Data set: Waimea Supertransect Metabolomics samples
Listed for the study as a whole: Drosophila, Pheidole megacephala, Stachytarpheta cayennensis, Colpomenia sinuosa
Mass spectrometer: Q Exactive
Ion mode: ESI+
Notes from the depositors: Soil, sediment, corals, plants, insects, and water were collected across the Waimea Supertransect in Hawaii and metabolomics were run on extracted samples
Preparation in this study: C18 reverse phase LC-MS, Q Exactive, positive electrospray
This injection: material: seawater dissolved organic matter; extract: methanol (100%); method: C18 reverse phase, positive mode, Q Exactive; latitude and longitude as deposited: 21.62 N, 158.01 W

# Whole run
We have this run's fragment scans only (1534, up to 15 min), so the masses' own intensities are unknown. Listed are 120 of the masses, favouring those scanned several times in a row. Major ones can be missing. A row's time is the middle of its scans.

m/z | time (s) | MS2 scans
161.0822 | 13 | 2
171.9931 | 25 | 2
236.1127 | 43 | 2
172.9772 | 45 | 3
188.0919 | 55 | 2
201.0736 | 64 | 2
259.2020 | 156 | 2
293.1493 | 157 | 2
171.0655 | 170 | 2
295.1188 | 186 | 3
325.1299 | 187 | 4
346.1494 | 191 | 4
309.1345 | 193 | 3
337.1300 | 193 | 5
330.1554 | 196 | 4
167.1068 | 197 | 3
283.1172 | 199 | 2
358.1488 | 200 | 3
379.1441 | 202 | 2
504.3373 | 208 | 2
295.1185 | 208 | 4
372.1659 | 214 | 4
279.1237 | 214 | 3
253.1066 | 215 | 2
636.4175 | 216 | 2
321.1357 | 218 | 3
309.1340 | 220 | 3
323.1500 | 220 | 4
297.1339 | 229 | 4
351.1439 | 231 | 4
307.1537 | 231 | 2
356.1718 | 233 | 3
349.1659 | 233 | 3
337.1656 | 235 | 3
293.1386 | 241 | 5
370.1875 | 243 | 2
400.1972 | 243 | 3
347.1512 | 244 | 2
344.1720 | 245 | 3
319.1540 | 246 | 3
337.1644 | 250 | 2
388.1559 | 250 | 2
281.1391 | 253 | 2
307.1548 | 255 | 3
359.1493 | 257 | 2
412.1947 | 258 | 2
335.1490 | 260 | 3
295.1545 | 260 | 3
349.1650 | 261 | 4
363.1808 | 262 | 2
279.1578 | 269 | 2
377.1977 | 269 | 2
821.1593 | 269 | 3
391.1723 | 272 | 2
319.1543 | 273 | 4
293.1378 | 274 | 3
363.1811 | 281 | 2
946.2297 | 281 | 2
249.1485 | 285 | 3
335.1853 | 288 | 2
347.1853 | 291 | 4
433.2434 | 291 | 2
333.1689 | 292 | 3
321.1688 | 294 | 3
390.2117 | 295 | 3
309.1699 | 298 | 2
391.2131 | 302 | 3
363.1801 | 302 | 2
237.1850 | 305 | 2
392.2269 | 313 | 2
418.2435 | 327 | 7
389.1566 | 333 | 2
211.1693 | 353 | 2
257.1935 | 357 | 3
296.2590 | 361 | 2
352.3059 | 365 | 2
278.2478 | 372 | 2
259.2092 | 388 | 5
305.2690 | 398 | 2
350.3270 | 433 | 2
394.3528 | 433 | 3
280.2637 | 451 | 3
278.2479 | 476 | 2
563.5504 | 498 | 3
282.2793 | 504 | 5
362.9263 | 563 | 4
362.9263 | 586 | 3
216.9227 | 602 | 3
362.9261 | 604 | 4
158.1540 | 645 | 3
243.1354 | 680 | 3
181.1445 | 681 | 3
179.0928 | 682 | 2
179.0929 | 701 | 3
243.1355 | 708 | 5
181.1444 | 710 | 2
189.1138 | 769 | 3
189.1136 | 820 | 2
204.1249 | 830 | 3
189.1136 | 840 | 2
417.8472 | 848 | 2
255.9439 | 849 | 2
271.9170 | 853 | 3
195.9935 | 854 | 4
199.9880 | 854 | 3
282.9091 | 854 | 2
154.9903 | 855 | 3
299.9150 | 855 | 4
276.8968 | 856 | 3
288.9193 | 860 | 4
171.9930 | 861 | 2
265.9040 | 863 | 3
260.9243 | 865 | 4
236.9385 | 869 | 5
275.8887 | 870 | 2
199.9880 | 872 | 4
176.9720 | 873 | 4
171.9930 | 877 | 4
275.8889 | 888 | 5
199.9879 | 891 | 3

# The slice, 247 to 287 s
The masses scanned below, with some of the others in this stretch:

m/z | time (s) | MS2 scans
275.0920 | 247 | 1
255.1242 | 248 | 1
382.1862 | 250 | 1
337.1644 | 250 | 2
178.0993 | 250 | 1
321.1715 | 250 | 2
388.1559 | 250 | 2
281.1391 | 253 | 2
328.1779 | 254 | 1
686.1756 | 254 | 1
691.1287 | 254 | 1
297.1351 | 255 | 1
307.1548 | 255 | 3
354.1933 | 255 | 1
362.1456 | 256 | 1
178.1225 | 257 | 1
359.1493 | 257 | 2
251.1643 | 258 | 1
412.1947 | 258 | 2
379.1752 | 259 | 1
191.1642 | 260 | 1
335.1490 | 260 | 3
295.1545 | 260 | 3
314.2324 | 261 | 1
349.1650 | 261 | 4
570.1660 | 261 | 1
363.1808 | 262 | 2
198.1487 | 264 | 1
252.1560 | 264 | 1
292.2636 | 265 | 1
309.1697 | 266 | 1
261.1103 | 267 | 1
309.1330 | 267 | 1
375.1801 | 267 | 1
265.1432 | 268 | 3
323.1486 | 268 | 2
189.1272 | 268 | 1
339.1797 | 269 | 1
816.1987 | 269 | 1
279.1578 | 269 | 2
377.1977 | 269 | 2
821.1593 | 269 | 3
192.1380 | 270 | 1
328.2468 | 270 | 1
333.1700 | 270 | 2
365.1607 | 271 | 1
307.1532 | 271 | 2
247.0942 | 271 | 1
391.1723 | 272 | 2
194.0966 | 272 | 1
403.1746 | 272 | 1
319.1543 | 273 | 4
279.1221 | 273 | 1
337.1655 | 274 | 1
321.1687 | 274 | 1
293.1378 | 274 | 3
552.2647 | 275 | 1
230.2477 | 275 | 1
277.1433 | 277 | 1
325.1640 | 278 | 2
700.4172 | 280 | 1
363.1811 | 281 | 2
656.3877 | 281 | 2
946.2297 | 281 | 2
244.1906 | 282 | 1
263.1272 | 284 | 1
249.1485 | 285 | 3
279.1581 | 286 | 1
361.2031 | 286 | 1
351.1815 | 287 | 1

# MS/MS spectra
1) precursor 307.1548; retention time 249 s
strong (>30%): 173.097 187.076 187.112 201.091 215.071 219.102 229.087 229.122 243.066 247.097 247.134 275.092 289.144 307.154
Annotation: Composition C17H23O5+; not identified further. (p = 0.99).
Peak formulas, by exact mass:
  173.097: C12H13O+
  187.076: C12H11O2+
  187.112: C13H15O+
  201.091: C13H13O2+
  219.102: C13H15O3+ (C4H8O2 lost)
  229.087: C14H13O3+
  229.122: C15H17O2+ (C2H6O3 lost)
  247.097: C14H15O4+ (C3H8O lost)
  247.134: C15H19O3+ (C2H4O2 lost)
  289.144: C17H21O4+ (H2O lost)
  307.154: C17H23O5+ precursor

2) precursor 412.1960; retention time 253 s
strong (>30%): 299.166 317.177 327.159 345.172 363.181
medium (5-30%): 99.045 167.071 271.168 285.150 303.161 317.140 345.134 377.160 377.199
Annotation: Likely formula C20H26O8 ([M+NH4]+, ion C20H30NO8+). (p = 0.89).
Peak formulas, by exact mass:
  99.045: C5H7O2+
  167.071: C9H11O3+
  285.150: C18H21O3+
  299.166: C19H23O3+
  303.161: C18H23O4+
  317.140: C18H21O5+
  317.177: C19H25O4+ (CH5NO4 lost)
  345.134: C19H21O6+
  377.160: C20H25O7+ (H2O + NH3 lost)

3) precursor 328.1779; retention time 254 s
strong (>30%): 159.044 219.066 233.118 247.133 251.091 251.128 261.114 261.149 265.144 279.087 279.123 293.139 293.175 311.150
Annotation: No confident match or formula.

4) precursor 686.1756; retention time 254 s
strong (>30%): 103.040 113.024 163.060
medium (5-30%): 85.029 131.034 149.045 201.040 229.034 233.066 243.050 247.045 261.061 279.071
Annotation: Low-mass fragments fit 113.024 C5H5O3+, 103.040 C4H7O3+, 85.029 C4H5O2+.

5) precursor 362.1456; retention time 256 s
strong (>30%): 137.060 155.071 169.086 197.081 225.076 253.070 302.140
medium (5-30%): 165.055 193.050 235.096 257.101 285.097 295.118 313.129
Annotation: Ranked ion formulas (unconfirmed): C15H24NO9+, score 0.20.

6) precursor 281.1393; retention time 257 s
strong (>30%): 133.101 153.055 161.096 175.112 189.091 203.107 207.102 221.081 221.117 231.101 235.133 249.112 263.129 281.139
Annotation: Composition C15H21O5+; not identified further. (p = 1.00).
Peak formulas, by exact mass:
  133.101: C10H13+
  153.055: C8H9O3+
  161.096: C11H13O+
  175.112: C12H15O+
  189.091: C12H13O2+ (C3H8O3 lost)
  203.107: C13H15O2+ (C2H6O3 lost)
  207.102: C12H15O3+ (C3H6O2 lost)
  221.081: C12H13O4+ (C3H8O lost)
  235.133: C14H19O3+ (CH2O2 lost)
  249.112: C14H17O4+ (CH4O lost)
  263.129: C15H19O4+ (H2O lost)
  281.139: C15H21O5+ precursor

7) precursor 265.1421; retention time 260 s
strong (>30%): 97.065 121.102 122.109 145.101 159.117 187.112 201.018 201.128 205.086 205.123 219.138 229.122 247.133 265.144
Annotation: Level 3: related to the [M+H]+ ion of parthenolide, C=C1C(=O)OC2C1CCC(C)=CCCC1(C)OC21, with +O (+15.9949 Da). Likely C15H20O4, observed as [M+H]+. The scaffold is a hypothesis.
Peak formulas, by exact mass:
  97.065: C6H9O+
  121.102: C9H13+
  145.101: C11H13+
  159.117: C12H15+
  187.112: C13H15O+ (C2H6O3 lost)
  201.128: C14H17O+ (CH2O2 + H2O lost)
  205.086: C12H13O3+ (C3H8O lost)
  205.123: C13H17O2+ (C2H4O2 lost)
  219.138: C14H19O2+ (CH2O2 lost)
  229.122: C15H17O2+ (2 H2O lost)
  247.133: C15H19O3+ (H2O lost)
  265.144: C15H21O4+ precursor

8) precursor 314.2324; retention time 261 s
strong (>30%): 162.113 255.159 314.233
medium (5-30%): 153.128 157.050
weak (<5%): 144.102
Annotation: Composition C17H32NO4+; not identified further. (p = 1.00). Class: Fatty Acyls.
Peak formulas, by exact mass:
  144.102: C7H14NO2+
  153.128: C10H17O+
  157.050: C7H9O4+
  162.113: C7H16NO3+
  255.159: C14H23O4+ (C3H9N lost)
  314.233: C17H32NO4+ precursor

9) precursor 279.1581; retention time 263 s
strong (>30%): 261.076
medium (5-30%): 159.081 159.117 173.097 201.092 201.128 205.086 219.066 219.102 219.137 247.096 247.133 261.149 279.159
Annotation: Composition C16H23O4+; not identified further. Some main peaks are unassigned, so the spectrum may be mixed.

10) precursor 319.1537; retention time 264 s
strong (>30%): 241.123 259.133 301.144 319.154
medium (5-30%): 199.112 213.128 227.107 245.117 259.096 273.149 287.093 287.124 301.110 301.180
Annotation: Composition C18H23O5+; not identified further. (p = 1.00).
Peak formulas, by exact mass:
  199.112: C14H15O+
  213.128: C15H17O+
  241.123: C16H17O2+ (C2H6O3 lost)
  273.149: C17H21O3+ (CH2O2 lost)
  301.144: C18H21O4+ (H2O lost)
  319.154: C18H23O5+ precursor

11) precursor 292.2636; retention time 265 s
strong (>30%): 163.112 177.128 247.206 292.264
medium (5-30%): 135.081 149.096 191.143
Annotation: Composition C19H34NO+; not identified further. (p = 1.00). Class: Benzene and substituted derivatives.
Peak formulas, by exact mass:
  135.081: C9H11O+
  149.096: C10H13O+
  163.112: C11H15O+
  177.128: C12H17O+
  191.143: C13H19O+
  247.206: C17H27O+ (C2H7N lost)
  292.264: C19H34NO+ precursor

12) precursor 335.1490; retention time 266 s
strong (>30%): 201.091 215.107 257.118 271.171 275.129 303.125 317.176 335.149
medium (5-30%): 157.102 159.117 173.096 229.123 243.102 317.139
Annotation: Composition C18H23O6+; not identified further. (p = 0.99).
Peak formulas, by exact mass:
  157.102: C12H13+
  159.117: C12H15+
  173.096: C12H13O+
  201.091: C13H13O2+
  215.107: C14H15O2+
  229.123: C15H17O2+
  243.102: C15H15O3+ (C3H8O3 lost)
  257.118: C16H17O3+ (C2H6O3 lost)
  275.129: C16H19O4+ (C2H4O2 lost)
  303.125: C17H19O5+ (CH4O lost)
  317.139: C18H21O5+ (H2O lost)
  335.149: C18H23O6+ precursor

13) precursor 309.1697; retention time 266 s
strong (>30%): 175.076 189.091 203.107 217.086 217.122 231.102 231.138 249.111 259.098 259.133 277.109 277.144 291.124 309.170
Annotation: Composition C17H25O5+; not identified further. This scan alone may not settle the call. (p = 0.94).
Peak formulas, by exact mass:
  175.076: C11H11O2+
  203.107: C13H15O2+
  231.102: C14H15O3+
  259.133: C16H19O3+
  277.144: C16H21O4+ (CH4O lost)
  309.170: C17H25O5+ precursor

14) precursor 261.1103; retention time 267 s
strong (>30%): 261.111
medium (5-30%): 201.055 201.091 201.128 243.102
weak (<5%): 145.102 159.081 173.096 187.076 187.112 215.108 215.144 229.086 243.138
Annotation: Likely formula C13H18O4 ([M+Na]+, ion C13H18NaO4+). This scan alone may not settle the call. (p = 0.83).
Peak formulas, by exact mass:
  145.102: C11H13+
  159.081: C11H11O+
  173.096: C12H13O+
  187.076: C12H11O2+
  187.112: C13H15O+
  201.091: C13H13O2+
  261.111: C13H18NaO4+ precursor

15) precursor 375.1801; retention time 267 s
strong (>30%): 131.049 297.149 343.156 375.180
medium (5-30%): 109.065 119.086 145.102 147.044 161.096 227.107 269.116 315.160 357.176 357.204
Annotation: Composition C21H27O6+; not identified further. (p = 1.00). Class: Prenol lipids.
Peak formulas, by exact mass:
  109.065: C7H9O+
  119.086: C9H11+
  131.049: C9H7O+
  145.102: C11H13+
  147.044: C9H7O2+
  161.096: C11H13O+
  227.107: C15H15O2+
  297.149: C19H21O3+ (C2H6O3 lost)
  315.160: C19H23O4+ (C2H4O2 lost)
  343.156: C20H23O5+ (CH4O lost)
  375.180: C21H27O6+ precursor

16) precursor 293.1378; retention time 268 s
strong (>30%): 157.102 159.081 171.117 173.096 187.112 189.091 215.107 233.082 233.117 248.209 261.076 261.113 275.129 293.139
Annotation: Composition C16H21O5+; not identified further. (p = 1.00).
Peak formulas, by exact mass:
  157.102: C12H13+
  159.081: C11H11O+
  171.117: C13H15+
  173.096: C12H13O+
  187.112: C13H15O+
  189.091: C12H13O2+
  215.107: C14H15O2+ (C2H6O3 lost)
  233.082: C13H13O4+ (C3H8O lost)
  233.117: C14H17O3+ (C2H4O2 lost)
  261.113: C15H17O4+ (CH4O lost)
  275.129: C16H19O4+ (H2O lost)
  293.139: C16H21O5+ precursor

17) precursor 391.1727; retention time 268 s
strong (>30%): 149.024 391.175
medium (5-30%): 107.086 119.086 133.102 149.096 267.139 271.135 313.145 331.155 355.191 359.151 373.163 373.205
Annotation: Tentative composition C19H28NaO7+. Another ion of the same compound would help confirm this. (p = 0.71).
Peak formulas, by exact mass:
  107.086: C8H11+
  119.086: C9H11+
  133.102: C10H13+
  149.024: C8H5O3+
  149.096: C10H13O+
  267.139: C18H19O2+
  271.135: C17H19O3+
  313.145: C19H21O4+
  331.155: C19H23O5+
  373.163: C19H26NaO6+ (H2O lost)
  391.175: C19H28NaO7+ precursor

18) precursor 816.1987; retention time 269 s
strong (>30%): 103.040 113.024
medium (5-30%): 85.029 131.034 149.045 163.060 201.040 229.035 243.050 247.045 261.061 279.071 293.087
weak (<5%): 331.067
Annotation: Tentative composition C37H38NO20+. (p = 0.60).
Peak formulas, by exact mass:
  85.029: C4H5O2+
  103.040: C4H7O3+
  113.024: C5H5O3+
  131.034: C5H7O4+
  149.045: C5H9O5+
  163.060: C6H11O5+
  201.040: C8H9O6+
  229.035: C9H9O7+
  247.045: C9H11O8+
  261.061: C10H13O8+
  293.087: C11H17O9+
  331.067: C13H15O10+

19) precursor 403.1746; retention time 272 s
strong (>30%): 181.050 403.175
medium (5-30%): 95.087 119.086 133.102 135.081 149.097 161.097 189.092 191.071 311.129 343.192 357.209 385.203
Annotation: Ranked ion formulas (unconfirmed): C22H27O7+, score 0.65. The first would be C22H26O7 as [M+H]+. Under C22H27O7+: assigned ions: 311.129 C19H19O4+, 191.071 C11H11O3+, 189.092 C12H13O2+, 181.050 C9H9O4+, 161.097 C11H13O+, 149.097 C10H13O+, 135.081 C9H11O+, 133.102 C10H13+, 119.086 C9H11+, 95.087 C7H11+.

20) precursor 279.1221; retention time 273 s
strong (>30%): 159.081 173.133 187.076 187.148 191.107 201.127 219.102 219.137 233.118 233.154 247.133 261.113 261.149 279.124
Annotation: Composition C15H19O5+; not identified further. This scan alone may not settle the call. (p = 0.96).
Peak formulas, by exact mass:
  159.081: C11H11O+
  173.133: C13H17+
  187.076: C12H11O2+ (C3H8O3 lost)
  191.107: C12H15O2+ (C3H4O3 lost)
  201.127: C14H17O+ (CH2O4 lost)
  219.102: C13H15O3+ (C2H4O2 lost)
  233.118: C14H17O3+ (CH2O2 lost)
  261.113: C15H17O4+ (H2O lost)
  279.124: C15H19O5+ precursor

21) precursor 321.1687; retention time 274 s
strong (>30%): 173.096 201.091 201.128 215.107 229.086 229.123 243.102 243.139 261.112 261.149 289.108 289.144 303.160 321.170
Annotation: Composition C18H25O5+; not identified further. (p = 0.99).
Peak formulas, by exact mass:
  173.096: C12H13O+
  201.091: C13H13O2+
  201.128: C14H17O+
  229.123: C15H17O2+ (C3H8O3 lost)
  243.102: C15H15O3+
  243.139: C16H19O2+ (C2H6O3 lost)
  261.112: C15H17O4+ (C3H8O lost)
  261.149: C16H21O3+ (C2H4O2 lost)
  289.144: C17H21O4+ (CH4O lost)
  303.160: C18H23O4+ (H2O lost)
  321.170: C18H25O5+ precursor

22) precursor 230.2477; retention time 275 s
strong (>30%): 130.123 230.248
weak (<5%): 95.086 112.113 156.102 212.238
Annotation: Likely formula C14H31NO ([M+H]+, ion C14H32NO+). (p = 0.92).
Peak formulas, by exact mass:
  95.086: C7H11+
  112.113: C7H14N+
  130.123: C7H16NO+
  212.238: C14H30N+ (H2O lost)
  230.248: C14H32NO+ precursor

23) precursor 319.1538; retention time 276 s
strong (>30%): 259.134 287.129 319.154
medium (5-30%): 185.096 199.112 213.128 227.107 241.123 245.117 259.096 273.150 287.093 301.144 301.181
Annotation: Composition C18H23O5+; not identified further. (p = 1.00).
Peak formulas, by exact mass:
  185.096: C13H13O+
  199.112: C14H15O+
  213.128: C15H17O+
  227.107: C15H15O2+ (C3H8O3 lost)
  241.123: C16H17O2+ (C2H6O3 lost)
  245.117: C15H17O3+ (C3H6O2 lost)
  259.134: C16H19O3+ (C2H4O2 lost)
  273.150: C17H21O3+ (CH2O2 lost)
  287.129: C17H19O4+ (CH4O lost)
  301.144: C18H21O4+ (H2O lost)
  319.154: C18H23O5+ precursor

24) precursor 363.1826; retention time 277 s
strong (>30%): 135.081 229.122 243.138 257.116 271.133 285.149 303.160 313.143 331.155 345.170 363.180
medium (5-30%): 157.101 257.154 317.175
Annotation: Likely formula C20H26O6 ([M+H]+, ion C20H27O6+). (p = 0.89).
Peak formulas, by exact mass:
  135.081: C9H11O+
  157.101: C12H13+
  229.122: C15H17O2+
  257.154: C17H21O2+
  271.133: C17H19O3+ (C3H8O3 lost)
  285.149: C18H21O3+ (C2H6O3 lost)
  303.160: C18H23O4+ (C2H4O2 lost)
  331.155: C19H23O5+ (CH4O lost)
  363.180: C20H27O6+ precursor

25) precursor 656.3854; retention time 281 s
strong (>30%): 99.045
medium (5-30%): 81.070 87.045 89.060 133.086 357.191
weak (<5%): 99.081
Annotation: Likely formula C30H54O14 ([M+NH4]+, ion C30H58NO14+). (p = 0.99). Class: Carboxylic acids and derivatives.
Peak formulas, by exact mass:
  81.070: C6H9+
  87.045: C4H7O2+
  89.060: C4H9O2+
  99.045: C5H7O2+
  99.081: C6H11O+
  133.086: C6H13O3+
  357.191: C18H29O7+

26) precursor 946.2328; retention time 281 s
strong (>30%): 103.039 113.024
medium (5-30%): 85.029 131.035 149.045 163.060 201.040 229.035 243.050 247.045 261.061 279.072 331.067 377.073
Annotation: Low-mass fragments fit 113.024 C5H5O3+, 103.039 C4H7O3+, 85.029 C4H5O2+.

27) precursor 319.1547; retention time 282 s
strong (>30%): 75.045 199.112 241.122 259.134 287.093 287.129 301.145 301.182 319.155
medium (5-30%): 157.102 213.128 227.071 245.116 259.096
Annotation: Composition C18H23O5+; not identified further. (p = 1.00).
Peak formulas, by exact mass:
  75.045: C3H7O2+
  157.102: C12H13+
  199.112: C14H15O+
  213.128: C15H17O+
  241.122: C16H17O2+ (C2H6O3 lost)
  259.134: C16H19O3+ (C2H4O2 lost)
  287.129: C17H19O4+ (CH4O lost)
  301.145: C18H21O4+ (H2O lost)
  319.155: C18H23O5+ precursor

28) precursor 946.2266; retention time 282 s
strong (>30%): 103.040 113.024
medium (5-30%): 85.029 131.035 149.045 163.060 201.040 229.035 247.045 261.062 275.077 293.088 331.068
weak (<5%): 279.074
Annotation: Low-mass fragments fit 149.045 C5H9O5+, 131.035 C5H7O4+, 113.024 C5H5O3+, 103.040 C4H7O3+, 85.029 C4H5O2+.

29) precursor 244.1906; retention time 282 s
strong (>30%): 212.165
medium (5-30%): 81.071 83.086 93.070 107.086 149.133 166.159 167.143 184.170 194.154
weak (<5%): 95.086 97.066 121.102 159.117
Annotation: Likely formula C13H25NO3 ([M+H]+, ion C13H26NO3+). (p = 1.00). Class: Fatty Acyls.
Peak formulas, by exact mass:
  81.071: C6H9+
  83.086: C6H11+
  93.070: C7H9+
  95.086: C7H11+
  97.066: C6H9O+
  107.086: C8H11+
  121.102: C9H13+
  149.133: C11H17+
  159.117: C12H15+
  166.159: C11H20N+ (C2H6O3 lost)
  167.143: C11H19O+ (C2H7NO2 lost)
  184.170: C11H22NO+ (C2H4O2 lost)
  194.154: C12H20NO+
  212.165: C12H22NO2+ (CH4O lost)

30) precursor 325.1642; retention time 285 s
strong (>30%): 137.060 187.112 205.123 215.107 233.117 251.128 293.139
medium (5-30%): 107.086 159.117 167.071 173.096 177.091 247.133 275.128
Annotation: Likely formula C17H24O6 ([M+H]+, ion C17H25O6+). (p = 0.84).
Peak formulas, by exact mass:
  107.086: C8H11+
  137.060: C8H9O2+
  159.117: C12H15+
  167.071: C9H11O3+
  173.096: C12H13O+
  177.091: C11H13O2+
  187.112: C13H15O+
  205.123: C13H17O2+
  215.107: C14H15O2+
  233.117: C14H17O3+ (C3H8O3 lost)
  247.133: C15H19O3+ (C2H6O3 lost)
  275.128: C16H19O4+
  293.139: C16H21O5+ (CH4O lost)

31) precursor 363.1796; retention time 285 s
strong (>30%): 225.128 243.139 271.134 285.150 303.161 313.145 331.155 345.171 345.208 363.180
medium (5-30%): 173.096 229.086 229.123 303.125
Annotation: Likely formula C20H26O6 ([M+H]+, ion C20H27O6+). (p = 0.73).
Peak formulas, by exact mass:
  173.096: C12H13O+
  225.128: C16H17O+
  229.086: C14H13O3+
  229.123: C15H17O2+
  243.139: C16H19O2+
  271.134: C17H19O3+ (C3H8O3 lost)
  285.150: C18H21O3+ (C2H6O3 lost)
  303.125: C17H19O5+ (C3H8O lost)
  303.161: C18H23O4+ (C2H4O2 lost)
  313.145: C19H21O4+
  331.155: C19H23O5+ (CH4O lost)
  345.171: C20H25O5+ (H2O lost)
  363.180: C20H27O6+ precursor
Candidates for C20H26O6 [M+H]+, with the chance of each:
  Norcembrene 5, C=C(C)C1CC=C(C(=O)OC)CC(=O)CC2(C)CC(=O)C(CC(=O)C1)O2: 6%
  COC1=C(C)C2CC(=O)OC3CC4CCC(O)C(=O)C4(C)C(C1=O)C32C: 4%
  none of these: 90%

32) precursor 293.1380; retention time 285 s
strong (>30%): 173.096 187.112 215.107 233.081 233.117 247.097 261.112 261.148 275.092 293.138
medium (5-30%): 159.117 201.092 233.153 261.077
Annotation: Composition C16H21O5+; not identified further. (p = 1.00).
Peak formulas, by exact mass:
  159.117: C12H15+
  173.096: C12H13O+
  187.112: C13H15O+
  201.092: C13H13O2+ (C3H8O3 lost)
  215.107: C14H15O2+ (C2H6O3 lost)
  233.081: C13H13O4+ (C3H8O lost)
  233.117: C14H17O3+ (C2H4O2 lost)
  247.097: C14H15O4+ (C2H6O lost)
  261.112: C15H17O4+ (CH4O lost)
  293.138: C16H21O5+ precursor

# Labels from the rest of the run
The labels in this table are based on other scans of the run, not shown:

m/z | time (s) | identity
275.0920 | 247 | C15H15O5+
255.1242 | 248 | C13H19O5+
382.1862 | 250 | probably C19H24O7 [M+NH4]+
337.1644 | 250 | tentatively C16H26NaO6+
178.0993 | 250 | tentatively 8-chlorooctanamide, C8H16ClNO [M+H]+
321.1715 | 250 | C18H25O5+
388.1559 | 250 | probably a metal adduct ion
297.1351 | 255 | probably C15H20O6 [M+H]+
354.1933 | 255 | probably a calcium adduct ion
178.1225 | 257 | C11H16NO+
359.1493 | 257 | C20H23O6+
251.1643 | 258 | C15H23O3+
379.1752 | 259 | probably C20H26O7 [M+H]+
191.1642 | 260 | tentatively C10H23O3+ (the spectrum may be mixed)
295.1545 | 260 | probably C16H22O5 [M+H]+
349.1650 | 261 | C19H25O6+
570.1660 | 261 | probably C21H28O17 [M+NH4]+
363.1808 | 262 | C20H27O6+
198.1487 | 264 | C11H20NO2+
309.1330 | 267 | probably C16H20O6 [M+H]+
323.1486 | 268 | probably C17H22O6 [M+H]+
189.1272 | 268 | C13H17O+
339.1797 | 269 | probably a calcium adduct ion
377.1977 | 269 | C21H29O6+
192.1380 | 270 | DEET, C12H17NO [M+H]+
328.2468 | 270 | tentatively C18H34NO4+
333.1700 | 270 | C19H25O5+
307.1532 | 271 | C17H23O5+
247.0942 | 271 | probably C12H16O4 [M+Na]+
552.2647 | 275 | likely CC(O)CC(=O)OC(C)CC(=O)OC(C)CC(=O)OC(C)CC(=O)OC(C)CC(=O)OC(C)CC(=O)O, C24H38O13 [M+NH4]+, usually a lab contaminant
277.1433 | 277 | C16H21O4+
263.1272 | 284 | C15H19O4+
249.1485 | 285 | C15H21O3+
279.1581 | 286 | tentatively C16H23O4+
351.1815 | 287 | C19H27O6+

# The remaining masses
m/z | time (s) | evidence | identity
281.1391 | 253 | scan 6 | C15H21O5+
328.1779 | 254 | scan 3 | unassigned
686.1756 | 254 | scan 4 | unassigned
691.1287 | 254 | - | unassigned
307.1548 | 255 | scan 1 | C17H23O5+
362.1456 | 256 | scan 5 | unassigned
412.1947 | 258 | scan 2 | probably C20H26O8 [M+NH4]+
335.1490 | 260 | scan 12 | C18H23O6+
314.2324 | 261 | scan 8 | C17H32NO4+
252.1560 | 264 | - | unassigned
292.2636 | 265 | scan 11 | C19H34NO+
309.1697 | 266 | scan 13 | probably C17H25O5+
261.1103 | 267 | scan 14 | probably C13H18O4 [M+Na]+
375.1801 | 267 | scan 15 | C21H27O6+
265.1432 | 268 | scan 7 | probably C15H20O4 [M+H]+
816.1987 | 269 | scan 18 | tentatively C37H38NO20+
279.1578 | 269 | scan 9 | probably C16H23O4+ (the spectrum may be mixed)
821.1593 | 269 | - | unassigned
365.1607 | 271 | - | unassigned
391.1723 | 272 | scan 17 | tentatively C19H28NaO7+
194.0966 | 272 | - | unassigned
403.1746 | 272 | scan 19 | unassigned
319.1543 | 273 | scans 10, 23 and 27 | C18H23O5+
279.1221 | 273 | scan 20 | probably C15H19O5+
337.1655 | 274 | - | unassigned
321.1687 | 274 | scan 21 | C18H25O5+
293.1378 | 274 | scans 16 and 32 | C16H21O5+
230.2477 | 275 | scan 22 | probably C14H31NO [M+H]+
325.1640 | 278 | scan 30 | probably C17H24O6 [M+H]+
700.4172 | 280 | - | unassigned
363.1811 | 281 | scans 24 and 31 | probably C20H26O6 [M+H]+
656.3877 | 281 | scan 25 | probably C30H54O14 [M+NH4]+
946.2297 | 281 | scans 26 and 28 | unassigned
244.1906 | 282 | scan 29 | probably C13H25NO3 [M+H]+
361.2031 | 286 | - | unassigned